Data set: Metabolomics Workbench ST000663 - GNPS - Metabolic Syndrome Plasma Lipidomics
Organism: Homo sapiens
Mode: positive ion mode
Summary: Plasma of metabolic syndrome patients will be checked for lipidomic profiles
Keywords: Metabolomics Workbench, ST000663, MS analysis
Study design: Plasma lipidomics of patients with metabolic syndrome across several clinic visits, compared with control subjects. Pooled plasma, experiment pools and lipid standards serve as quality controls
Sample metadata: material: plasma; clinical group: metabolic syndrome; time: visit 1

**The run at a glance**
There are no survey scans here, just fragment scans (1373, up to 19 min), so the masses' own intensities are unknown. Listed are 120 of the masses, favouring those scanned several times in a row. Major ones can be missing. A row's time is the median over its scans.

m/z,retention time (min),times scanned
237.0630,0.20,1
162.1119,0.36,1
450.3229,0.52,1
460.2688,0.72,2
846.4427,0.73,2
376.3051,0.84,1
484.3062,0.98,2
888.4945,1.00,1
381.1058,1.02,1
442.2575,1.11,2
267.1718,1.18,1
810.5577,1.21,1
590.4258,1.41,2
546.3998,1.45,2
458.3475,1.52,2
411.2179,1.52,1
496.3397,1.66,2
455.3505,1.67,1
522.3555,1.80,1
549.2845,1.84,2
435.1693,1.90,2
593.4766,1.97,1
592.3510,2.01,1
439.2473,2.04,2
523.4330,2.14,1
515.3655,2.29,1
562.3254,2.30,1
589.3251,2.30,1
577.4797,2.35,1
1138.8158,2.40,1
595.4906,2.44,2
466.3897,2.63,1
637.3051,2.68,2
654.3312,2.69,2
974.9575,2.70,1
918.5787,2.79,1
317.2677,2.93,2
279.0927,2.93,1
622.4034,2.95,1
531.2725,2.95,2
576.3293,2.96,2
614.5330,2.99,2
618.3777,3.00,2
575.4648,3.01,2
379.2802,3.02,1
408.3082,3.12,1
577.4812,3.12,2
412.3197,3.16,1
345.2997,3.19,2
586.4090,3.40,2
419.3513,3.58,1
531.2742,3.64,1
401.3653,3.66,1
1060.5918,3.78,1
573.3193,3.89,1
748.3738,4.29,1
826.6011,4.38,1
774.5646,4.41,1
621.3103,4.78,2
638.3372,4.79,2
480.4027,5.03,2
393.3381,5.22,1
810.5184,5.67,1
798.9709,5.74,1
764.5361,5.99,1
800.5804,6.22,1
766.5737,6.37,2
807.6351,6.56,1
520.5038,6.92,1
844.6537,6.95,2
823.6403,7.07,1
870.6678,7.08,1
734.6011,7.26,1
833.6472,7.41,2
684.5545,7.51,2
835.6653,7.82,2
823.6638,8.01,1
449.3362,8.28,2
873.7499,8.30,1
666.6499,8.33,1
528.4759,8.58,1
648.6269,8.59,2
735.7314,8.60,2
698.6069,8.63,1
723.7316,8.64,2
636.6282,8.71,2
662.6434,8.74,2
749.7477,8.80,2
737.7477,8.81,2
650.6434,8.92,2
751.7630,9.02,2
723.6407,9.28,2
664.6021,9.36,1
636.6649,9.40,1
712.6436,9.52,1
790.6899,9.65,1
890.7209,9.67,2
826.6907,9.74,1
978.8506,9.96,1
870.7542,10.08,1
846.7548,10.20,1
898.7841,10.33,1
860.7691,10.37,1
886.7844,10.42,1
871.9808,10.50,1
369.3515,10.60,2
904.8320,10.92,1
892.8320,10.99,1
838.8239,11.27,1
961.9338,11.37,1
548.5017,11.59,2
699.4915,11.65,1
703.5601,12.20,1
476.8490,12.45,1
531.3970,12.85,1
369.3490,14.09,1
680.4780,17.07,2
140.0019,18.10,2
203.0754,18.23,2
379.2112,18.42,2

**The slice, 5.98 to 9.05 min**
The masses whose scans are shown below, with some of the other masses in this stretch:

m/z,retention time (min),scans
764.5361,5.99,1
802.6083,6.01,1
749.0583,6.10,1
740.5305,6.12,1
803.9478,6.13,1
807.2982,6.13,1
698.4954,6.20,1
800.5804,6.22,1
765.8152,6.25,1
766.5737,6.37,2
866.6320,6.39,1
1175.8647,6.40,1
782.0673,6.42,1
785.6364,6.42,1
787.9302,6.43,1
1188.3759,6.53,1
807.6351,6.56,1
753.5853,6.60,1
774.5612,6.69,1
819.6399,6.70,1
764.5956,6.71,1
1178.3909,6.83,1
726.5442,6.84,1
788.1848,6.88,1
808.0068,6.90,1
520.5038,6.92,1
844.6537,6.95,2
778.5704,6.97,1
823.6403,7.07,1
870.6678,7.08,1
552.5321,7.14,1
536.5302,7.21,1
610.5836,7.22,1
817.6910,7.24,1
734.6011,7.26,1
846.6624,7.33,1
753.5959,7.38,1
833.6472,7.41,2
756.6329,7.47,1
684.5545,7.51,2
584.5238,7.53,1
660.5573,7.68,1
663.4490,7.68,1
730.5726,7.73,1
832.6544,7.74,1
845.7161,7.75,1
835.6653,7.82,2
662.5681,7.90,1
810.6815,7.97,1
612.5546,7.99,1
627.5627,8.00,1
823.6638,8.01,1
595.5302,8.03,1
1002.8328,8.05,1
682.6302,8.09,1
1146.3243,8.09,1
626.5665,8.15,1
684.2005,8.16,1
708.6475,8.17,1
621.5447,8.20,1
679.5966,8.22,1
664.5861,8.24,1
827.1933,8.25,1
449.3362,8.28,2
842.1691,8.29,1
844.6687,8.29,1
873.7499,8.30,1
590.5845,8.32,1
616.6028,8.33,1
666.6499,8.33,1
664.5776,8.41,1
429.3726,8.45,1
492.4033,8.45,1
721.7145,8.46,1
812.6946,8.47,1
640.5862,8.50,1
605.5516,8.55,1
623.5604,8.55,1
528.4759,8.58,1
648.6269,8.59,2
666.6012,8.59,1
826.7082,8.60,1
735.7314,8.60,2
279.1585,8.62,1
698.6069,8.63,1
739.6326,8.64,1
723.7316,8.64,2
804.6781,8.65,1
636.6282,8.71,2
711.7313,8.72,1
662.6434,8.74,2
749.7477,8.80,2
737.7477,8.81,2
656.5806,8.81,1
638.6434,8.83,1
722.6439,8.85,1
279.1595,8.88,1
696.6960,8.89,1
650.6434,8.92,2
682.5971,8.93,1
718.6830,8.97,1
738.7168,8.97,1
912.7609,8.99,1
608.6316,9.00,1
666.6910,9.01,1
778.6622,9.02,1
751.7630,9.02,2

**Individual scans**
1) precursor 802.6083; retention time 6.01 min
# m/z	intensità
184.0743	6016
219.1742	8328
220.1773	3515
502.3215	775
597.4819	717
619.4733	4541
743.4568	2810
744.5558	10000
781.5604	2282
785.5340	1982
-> Tentative composition C43H85N3O8P+. This ion alone may not settle the call.
Peak assignments: 744.5558 C41H79NO8P+ (C2H6N2 lost); 619.4733 C34H68O7P+ (C9H17N3O lost); 502.3215 C21H49N3O8P+; 219.1742 C15H23O+; 184.0743 C5H15NO4P+

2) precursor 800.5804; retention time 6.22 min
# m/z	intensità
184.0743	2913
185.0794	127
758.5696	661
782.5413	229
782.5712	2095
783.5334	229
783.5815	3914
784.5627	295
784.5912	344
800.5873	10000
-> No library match. No formula scored well. Precursor loses H2O to 782.5712, C2H2O to 758.5696.

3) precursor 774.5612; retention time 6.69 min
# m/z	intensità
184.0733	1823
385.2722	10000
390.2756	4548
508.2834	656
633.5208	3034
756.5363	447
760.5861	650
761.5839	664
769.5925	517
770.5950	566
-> Tentatively the lipid PS O-36:2 (C42H80NO9P, [M+H]+).
Peak assignments: 633.5208 C36H74O6P+ (C6H7NO3 lost); 390.2756 C20H41NO4P+; 184.0733 C5H15NO4P+

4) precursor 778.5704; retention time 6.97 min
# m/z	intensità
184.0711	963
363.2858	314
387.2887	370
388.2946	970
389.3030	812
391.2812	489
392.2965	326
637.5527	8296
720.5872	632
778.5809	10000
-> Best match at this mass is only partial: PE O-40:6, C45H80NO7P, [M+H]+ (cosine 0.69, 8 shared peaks). No formula scored well. Precursor loses C2H8NO4P to 637.5527.

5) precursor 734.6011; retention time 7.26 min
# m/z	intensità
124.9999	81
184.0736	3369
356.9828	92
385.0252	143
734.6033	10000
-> Likely formula C41H84NO7P ([M+H]+, ion C41H85NO7P+).
Peak assignments: 734.6033 C41H85NO7P+ (precursor); 184.0736 C5H15NO4P+

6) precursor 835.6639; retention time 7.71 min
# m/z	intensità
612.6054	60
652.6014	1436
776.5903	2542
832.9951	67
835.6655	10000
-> Likely the lipid SM 42:2;O2 (C47H93N2O6P, [M+Na]+).
Peak assignments: 835.6655 C47H93N2NaO6P+ (precursor); 776.5903 C44H84NNaO6P+ (C3H9N lost)

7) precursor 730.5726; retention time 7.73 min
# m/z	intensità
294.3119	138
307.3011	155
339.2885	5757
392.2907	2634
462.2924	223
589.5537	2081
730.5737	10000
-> Tentatively the lipid PE O-36:2 (C41H80NO7P, [M+H]+).
Peak assignments: 730.5737 C41H81NO7P+ (precursor); 589.5537 C39H73O3+ (C2H8NO4P lost); 392.2907 C20H43NO4P+; 339.2885 C21H39O3+

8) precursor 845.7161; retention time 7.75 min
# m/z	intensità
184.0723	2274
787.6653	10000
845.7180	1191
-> Tentative composition C48H97N2O9+. This ion alone may not settle the call.
Peak assignments: 845.7180 C48H97N2O9+ (precursor); 787.6653 C46H91O9+ (C2H6N2 lost)

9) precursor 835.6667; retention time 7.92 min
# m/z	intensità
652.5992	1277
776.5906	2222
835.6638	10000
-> Likely formula C47H93N2O6P ([M+Na]+, ion C47H93N2NaO6P+).
Peak assignments: 835.6638 C47H93N2NaO6P+ (precursor); 776.5906 C44H84NNaO6P+ (C3H9N lost)

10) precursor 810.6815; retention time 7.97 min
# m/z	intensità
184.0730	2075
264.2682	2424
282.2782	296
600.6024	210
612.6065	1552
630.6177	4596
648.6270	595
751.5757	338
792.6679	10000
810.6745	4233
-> Tentatively the lipid HexCer 42:2;O2 (C48H91NO8, [M+H]+).
Peak assignments: 810.6745 C48H92NO8+ (precursor); 792.6679 C48H90NO7+ (H2O lost); 648.6270 C42H82NO3+ (C6H10O5 lost); 630.6177 C42H80NO2+ (C6H12O6 lost); 612.6065 C42H78NO+ (C6H14O7 lost); 264.2682 C18H34N+

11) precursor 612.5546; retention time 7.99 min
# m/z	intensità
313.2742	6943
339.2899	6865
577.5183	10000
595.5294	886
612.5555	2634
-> Fragments are those of a diacylglycerol. Mass fits DG 16:0_18:1, C37H70O5, as [M+NH4]+.
Peak assignments: 612.5555 C37H74NO5+ (precursor); 595.5294 C37H71O5+ (NH3 lost); 577.5183 C37H69O4+ (H2O + NH3 lost); 339.2899 C21H39O3+; 313.2742 C19H37O3+

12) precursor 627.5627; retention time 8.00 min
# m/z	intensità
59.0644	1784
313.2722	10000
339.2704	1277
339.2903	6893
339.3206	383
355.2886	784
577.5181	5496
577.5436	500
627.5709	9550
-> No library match. Candidate ion formulas, none certain: C37H75N2O5+ 0.10.

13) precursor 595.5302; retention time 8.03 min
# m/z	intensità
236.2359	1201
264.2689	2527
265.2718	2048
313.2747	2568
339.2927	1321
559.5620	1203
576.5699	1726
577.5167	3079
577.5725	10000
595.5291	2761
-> Appears at about the same time as scan 11, and the two masses fit one molecule, C37H70O5, as [M+NH4]+ there and [M+H]+ here. So this ion is probably C37H71O5+.

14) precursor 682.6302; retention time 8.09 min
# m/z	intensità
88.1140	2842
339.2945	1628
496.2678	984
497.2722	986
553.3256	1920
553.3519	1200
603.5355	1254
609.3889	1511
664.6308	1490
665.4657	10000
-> Tentative composition C42H84NO5+. Much of the strong signal is not assigned to this ion.

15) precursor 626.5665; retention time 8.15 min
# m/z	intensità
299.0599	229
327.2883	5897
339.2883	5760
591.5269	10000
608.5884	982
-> Ion formula C38H76NO5+; adduct and structure open.
Peak assignments: 339.2883 C21H39O3+; 327.2883 C20H39O3+

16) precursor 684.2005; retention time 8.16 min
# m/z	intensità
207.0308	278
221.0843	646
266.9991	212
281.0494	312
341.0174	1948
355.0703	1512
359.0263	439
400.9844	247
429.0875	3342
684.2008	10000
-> Likely siloxane background ion.

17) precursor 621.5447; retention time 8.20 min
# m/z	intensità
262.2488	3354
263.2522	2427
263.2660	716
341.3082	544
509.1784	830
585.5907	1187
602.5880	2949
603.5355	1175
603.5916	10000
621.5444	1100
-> Tentative composition C39H73O5+. Much of the strong signal is not assigned to this ion.

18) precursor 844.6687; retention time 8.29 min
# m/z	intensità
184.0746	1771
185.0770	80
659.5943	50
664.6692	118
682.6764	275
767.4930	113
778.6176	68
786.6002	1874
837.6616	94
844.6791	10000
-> Tentatively the lipid PC 40:2 (C48H92NO8P, [M+H]+). What was isolated is the M+2 isotope of that ion.

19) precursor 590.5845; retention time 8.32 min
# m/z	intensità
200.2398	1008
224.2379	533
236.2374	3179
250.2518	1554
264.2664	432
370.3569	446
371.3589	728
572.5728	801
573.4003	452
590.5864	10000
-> Tentatively the lipid Cer 39:1;O2 (C39H77NO3, [M+H-H2O]+).
Peak assignments: 590.5864 C39H76NO2+ (precursor); 572.5728 C39H74NO+ (H2O lost); 250.2518 C17H32N+; 236.2374 C16H30N+; 224.2379 C15H30N+

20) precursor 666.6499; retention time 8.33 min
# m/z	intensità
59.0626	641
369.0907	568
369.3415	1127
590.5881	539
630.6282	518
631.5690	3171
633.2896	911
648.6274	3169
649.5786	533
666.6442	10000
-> Likely inorganic or metal-containing ion. This scan alone may not settle the call.

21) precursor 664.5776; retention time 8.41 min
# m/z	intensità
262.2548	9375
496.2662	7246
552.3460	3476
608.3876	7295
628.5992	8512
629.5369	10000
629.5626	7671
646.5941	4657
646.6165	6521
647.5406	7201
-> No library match. No formula scored well. Precursor loses HCl to 628.5992.

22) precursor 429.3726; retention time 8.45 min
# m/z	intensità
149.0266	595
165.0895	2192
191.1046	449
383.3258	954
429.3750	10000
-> Tentative composition C29H49O2+. This scan alone may not settle the call.

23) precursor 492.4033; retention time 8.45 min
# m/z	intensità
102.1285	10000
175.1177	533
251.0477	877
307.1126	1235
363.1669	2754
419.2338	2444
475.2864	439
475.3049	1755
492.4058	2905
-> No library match. Candidate ion formulas, none certain: C30H54NO4+ 0.17. By mass alone: 102.1285 C6H16N+.

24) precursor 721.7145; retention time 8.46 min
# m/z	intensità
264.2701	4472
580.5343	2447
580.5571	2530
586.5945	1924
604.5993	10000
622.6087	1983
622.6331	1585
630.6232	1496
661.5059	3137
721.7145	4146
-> Tentatively the lipid Cer 46:2;O2 (C46H89NO3, [M+NH4]+).
Peak assignments: 721.7145 C46H93N2O3+ (precursor); 622.6331 C44H80N+; 604.5993 C40H78NO2+ (C6H15NO lost); 264.2701 C18H34N+

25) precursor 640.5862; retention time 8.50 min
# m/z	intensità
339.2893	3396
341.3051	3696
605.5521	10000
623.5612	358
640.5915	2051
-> Fragments are those of a diacylglycerol. Mass fits DG 18:0_18:1, C39H74O5, as [M+NH4]+. Chain lengths come from the fragments; sn-positions and double-bond positions are open.
Peak assignments: 640.5915 C39H78NO5+ (precursor); 605.5521 C39H73O4+ (H2O + NH3 lost); 341.3051 C21H41O3+; 339.2893 C21H39O3+

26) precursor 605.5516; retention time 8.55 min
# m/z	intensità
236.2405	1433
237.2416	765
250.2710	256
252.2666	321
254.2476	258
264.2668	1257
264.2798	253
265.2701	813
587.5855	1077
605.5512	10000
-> Tentative composition C39H73O4+. This ion alone may not settle the call.

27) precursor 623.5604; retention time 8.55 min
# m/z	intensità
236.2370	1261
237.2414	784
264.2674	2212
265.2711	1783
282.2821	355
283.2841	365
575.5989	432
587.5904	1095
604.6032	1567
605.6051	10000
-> Comes out with scan 25, and together they fit one molecule, C39H74O5, as [M+NH4]+ there and [M+H]+ here. That would make the ion C39H75O5+.

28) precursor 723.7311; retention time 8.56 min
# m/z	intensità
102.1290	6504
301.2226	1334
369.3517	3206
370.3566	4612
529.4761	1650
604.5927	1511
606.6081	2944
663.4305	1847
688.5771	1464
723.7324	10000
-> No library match. Candidate ion formulas, none certain: C46H95N2O3+ 0.44. By mass alone: 102.1290 C6H16N+.

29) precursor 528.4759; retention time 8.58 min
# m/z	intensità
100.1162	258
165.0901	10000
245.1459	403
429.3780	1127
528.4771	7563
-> Tentative composition C35H62NO2+.
Peak assignments: 528.4771 C35H62NO2+ (precursor); 165.0901 C10H13O2+

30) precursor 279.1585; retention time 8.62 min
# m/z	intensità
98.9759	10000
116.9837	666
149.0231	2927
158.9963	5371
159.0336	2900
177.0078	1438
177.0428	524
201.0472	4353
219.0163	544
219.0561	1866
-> Probably not a sample metabolite as such: calcium adduct ion, CaC10H27N2O4+.

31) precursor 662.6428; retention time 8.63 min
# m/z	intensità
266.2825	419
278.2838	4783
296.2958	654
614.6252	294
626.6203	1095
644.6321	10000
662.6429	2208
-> Tentatively the lipid Cer 43:2;O2 (C43H83NO3, [M+H]+).
Peak assignments: 662.6429 C43H84NO3+ (precursor); 644.6321 C43H82NO2+ (H2O lost); 626.6203 C43H80NO+ (2 H2O lost); 296.2958 C19H38NO+; 278.2838 C19H36N+; 266.2825 C18H36N+

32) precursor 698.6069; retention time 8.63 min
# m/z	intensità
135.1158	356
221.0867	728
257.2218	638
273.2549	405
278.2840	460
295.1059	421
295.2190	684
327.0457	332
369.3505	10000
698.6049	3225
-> Likely formula C45H76O4 ([M+NH4]+, ion C45H80NO4+). Likely class: Steroids and steroid derivatives.
Peak assignments: 698.6049 C45H80NO4+ (precursor); 369.3505 C27H45+; 278.2840 C19H36N+

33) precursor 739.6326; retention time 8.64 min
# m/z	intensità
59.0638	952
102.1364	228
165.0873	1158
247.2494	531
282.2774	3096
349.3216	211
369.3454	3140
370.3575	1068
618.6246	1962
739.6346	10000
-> Tentative composition C47H83N2O4+. This ion alone may not settle the call.
Peak assignments: 739.6346 C47H83N2O4+ (precursor); 369.3454 C22H45N2O2+; 349.3216 C22H41N2O+; 282.2774 C18H36NO+; 165.0873 C5H13N2O4+

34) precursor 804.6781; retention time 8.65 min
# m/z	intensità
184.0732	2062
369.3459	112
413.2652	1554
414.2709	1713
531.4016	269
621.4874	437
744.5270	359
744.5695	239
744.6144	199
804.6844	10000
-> Likely formula C46H94NO7P ([M+H]+, ion C46H95NO7P+). This scan alone may not settle the call.
Peak assignments: 804.6844 C46H95NO7P+ (precursor); 621.4874 C34H70O7P+ (C12H25N lost); 413.2652 C19H42O7P+; 184.0732 C5H15NO4P+

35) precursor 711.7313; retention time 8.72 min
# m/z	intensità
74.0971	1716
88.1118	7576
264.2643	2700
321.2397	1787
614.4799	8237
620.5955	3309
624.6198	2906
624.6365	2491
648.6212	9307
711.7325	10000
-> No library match. No formula scored well. By mass alone: 88.1118 C5H14N+, 74.0971 C4H12N+.

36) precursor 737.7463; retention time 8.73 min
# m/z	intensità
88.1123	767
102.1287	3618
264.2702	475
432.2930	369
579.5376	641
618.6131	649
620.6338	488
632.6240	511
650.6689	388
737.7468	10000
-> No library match. Candidate ion formulas, none certain: C47H97N2O3+ 0.40. By mass alone: 102.1287 C6H16N+, 88.1123 C5H14N+.

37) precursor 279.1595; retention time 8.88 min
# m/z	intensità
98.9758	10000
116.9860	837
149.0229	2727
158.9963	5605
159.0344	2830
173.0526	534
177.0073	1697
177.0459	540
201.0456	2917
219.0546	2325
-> Probably not a sample metabolite as such: calcium adduct ion, CaC10H27N2O4+.

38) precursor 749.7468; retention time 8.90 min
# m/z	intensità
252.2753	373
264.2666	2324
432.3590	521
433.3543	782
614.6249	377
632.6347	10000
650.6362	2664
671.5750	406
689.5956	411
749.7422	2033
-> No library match. Candidate ion formulas, none certain: C48H97N2O3+ 0.15.

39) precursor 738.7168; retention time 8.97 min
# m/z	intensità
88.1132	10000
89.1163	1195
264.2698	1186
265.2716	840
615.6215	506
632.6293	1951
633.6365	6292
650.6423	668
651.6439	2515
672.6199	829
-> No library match. Candidate ion formulas, none certain: C50H92NO2+ 0.30. By mass alone: 88.1132 C5H14N+.

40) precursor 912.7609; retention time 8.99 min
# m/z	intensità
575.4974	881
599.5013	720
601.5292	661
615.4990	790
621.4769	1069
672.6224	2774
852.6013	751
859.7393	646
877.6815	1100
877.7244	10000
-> Tentative composition C57H102NO7+.
Peak assignments: 877.7244 C57H97O6+ (H2O + NH3 lost); 859.7393 C54H99O7+ (C3H3N lost); 621.4769 C37H65O7+; 615.4990 C39H67O5+; 599.5013 C39H67O4+

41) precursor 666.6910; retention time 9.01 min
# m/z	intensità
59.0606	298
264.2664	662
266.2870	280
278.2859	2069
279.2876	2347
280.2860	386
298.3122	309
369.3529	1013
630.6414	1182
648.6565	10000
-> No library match. Candidate ion formulas, none certain: C47H88N+ 0.31.

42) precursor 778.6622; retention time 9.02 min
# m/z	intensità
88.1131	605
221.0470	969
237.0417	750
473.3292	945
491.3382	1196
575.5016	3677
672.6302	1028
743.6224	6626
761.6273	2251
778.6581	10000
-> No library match. No formula scored well. Precursor loses H2O + NH3 to 743.6224. By mass alone: 88.1131 C5H14N+.

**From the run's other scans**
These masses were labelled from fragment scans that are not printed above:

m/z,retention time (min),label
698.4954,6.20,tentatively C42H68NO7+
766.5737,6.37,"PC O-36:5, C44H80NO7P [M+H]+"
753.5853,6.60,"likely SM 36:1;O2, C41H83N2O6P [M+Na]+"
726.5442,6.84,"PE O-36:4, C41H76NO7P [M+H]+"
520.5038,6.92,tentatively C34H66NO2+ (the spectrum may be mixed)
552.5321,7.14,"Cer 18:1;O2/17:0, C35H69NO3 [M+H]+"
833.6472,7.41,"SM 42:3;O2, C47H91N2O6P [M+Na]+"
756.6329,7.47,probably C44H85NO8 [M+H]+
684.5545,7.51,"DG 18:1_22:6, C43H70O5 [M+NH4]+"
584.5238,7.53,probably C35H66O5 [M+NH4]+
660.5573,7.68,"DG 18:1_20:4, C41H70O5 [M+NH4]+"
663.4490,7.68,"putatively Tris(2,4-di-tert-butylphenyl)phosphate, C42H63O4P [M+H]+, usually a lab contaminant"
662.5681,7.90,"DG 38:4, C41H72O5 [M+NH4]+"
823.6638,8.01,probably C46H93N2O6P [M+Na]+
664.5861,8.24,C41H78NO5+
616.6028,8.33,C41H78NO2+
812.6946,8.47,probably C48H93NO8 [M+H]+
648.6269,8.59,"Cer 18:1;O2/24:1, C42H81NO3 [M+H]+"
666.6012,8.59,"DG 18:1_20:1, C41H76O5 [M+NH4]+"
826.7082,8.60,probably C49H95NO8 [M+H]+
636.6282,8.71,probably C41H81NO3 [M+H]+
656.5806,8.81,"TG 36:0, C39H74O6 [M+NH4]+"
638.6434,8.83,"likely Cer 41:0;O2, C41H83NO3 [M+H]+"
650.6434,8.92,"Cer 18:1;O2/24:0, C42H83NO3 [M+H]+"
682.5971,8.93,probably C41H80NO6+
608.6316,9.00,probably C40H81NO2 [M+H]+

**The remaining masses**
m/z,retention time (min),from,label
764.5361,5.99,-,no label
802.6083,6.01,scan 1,tentatively C43H85N3O8P+
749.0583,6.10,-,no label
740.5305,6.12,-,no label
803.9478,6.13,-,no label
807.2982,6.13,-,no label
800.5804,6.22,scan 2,no label
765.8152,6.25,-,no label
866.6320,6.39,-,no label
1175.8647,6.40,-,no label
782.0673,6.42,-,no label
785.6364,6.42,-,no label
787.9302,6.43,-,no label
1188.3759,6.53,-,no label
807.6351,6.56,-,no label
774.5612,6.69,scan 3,"tentatively PS O-36:2, C42H80NO9P [M+H]+"
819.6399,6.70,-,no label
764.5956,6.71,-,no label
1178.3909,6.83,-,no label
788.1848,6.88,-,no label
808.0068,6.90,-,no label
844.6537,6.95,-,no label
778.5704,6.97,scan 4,no label
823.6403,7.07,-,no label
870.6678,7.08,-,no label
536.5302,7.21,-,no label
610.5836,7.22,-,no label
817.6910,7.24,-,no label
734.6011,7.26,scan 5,probably C41H84NO7P [M+H]+
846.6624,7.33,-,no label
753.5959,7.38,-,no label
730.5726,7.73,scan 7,"tentatively PE O-36:2, C41H80NO7P [M+H]+"
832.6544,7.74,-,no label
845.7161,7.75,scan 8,tentatively C48H97N2O9+
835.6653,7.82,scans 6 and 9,"likely SM 42:2;O2, C47H93N2O6P [M+Na]+"
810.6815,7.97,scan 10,"tentatively HexCer 42:2;O2, C48H91NO8 [M+H]+"
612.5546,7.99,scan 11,"DG 16:0_18:1, C37H70O5 [M+NH4]+"
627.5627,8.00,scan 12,no label
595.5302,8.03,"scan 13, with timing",probably [M+H]+ of the molecule that gives 612.5546 (DG 16:0_18:1)
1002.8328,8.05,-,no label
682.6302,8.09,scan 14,tentatively C42H84NO5+ (the spectrum may be mixed)
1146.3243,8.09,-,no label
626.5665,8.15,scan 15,C38H76NO5+
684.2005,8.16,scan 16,probably a siloxane background ion
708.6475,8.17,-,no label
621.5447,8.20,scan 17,tentatively C39H73O5+ (the spectrum may be mixed)
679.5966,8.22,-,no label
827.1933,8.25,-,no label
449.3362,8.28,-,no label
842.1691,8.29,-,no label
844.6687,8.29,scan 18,perhaps an isotope peak of C48H93NO8P+
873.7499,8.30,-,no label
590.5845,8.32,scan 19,"tentatively Cer 39:1;O2, C39H77NO3 [M+H-H2O]+"
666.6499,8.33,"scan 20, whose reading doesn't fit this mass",no label
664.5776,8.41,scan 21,no label
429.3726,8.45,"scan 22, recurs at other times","tentatively C29H49O2+ (perhaps background, or a peak's tail)"
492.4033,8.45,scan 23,no label
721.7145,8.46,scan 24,"tentatively Cer 46:2;O2, C46H89NO3 [M+NH4]+"
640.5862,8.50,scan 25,"DG 18:0_18:1, C39H74O5 [M+NH4]+"
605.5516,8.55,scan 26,tentatively C39H73O4+
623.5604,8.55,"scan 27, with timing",probably [M+H]+ of the molecule that gives 640.5862 (DG 18:0_18:1)
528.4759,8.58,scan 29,tentatively C35H62NO2+
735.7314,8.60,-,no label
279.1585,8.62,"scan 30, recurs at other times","probably a calcium adduct ion (perhaps background, or a peak's tail)"
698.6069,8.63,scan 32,probably C45H76O4 [M+NH4]+
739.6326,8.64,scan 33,tentatively C47H83N2O4+
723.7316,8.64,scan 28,no label
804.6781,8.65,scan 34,probably C46H94NO7P [M+H]+
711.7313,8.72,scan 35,no label
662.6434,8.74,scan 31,"tentatively Cer 43:2;O2, C43H83NO3 [M+H]+"
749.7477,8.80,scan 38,no label
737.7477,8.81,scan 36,no label
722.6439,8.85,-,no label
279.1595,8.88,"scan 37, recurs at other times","probably a calcium adduct ion (perhaps background, or a peak's tail)"
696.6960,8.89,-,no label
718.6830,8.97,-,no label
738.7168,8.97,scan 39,no label
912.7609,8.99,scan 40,tentatively C57H102NO7+
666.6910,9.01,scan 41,no label
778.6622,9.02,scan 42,no label
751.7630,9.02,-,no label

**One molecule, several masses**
- At 7.99 min, 2 masses probably come from one molecule, DG 16:0_18:1 (C37H70O5): 612.5546 [M+NH4]+ and 595.5302 [M+H]+.
- At 8.50 min, 2 masses probably come from one molecule, DG 18:0_18:1 (C39H74O5): 640.5862 [M+NH4]+ and 623.5604 [M+H]+.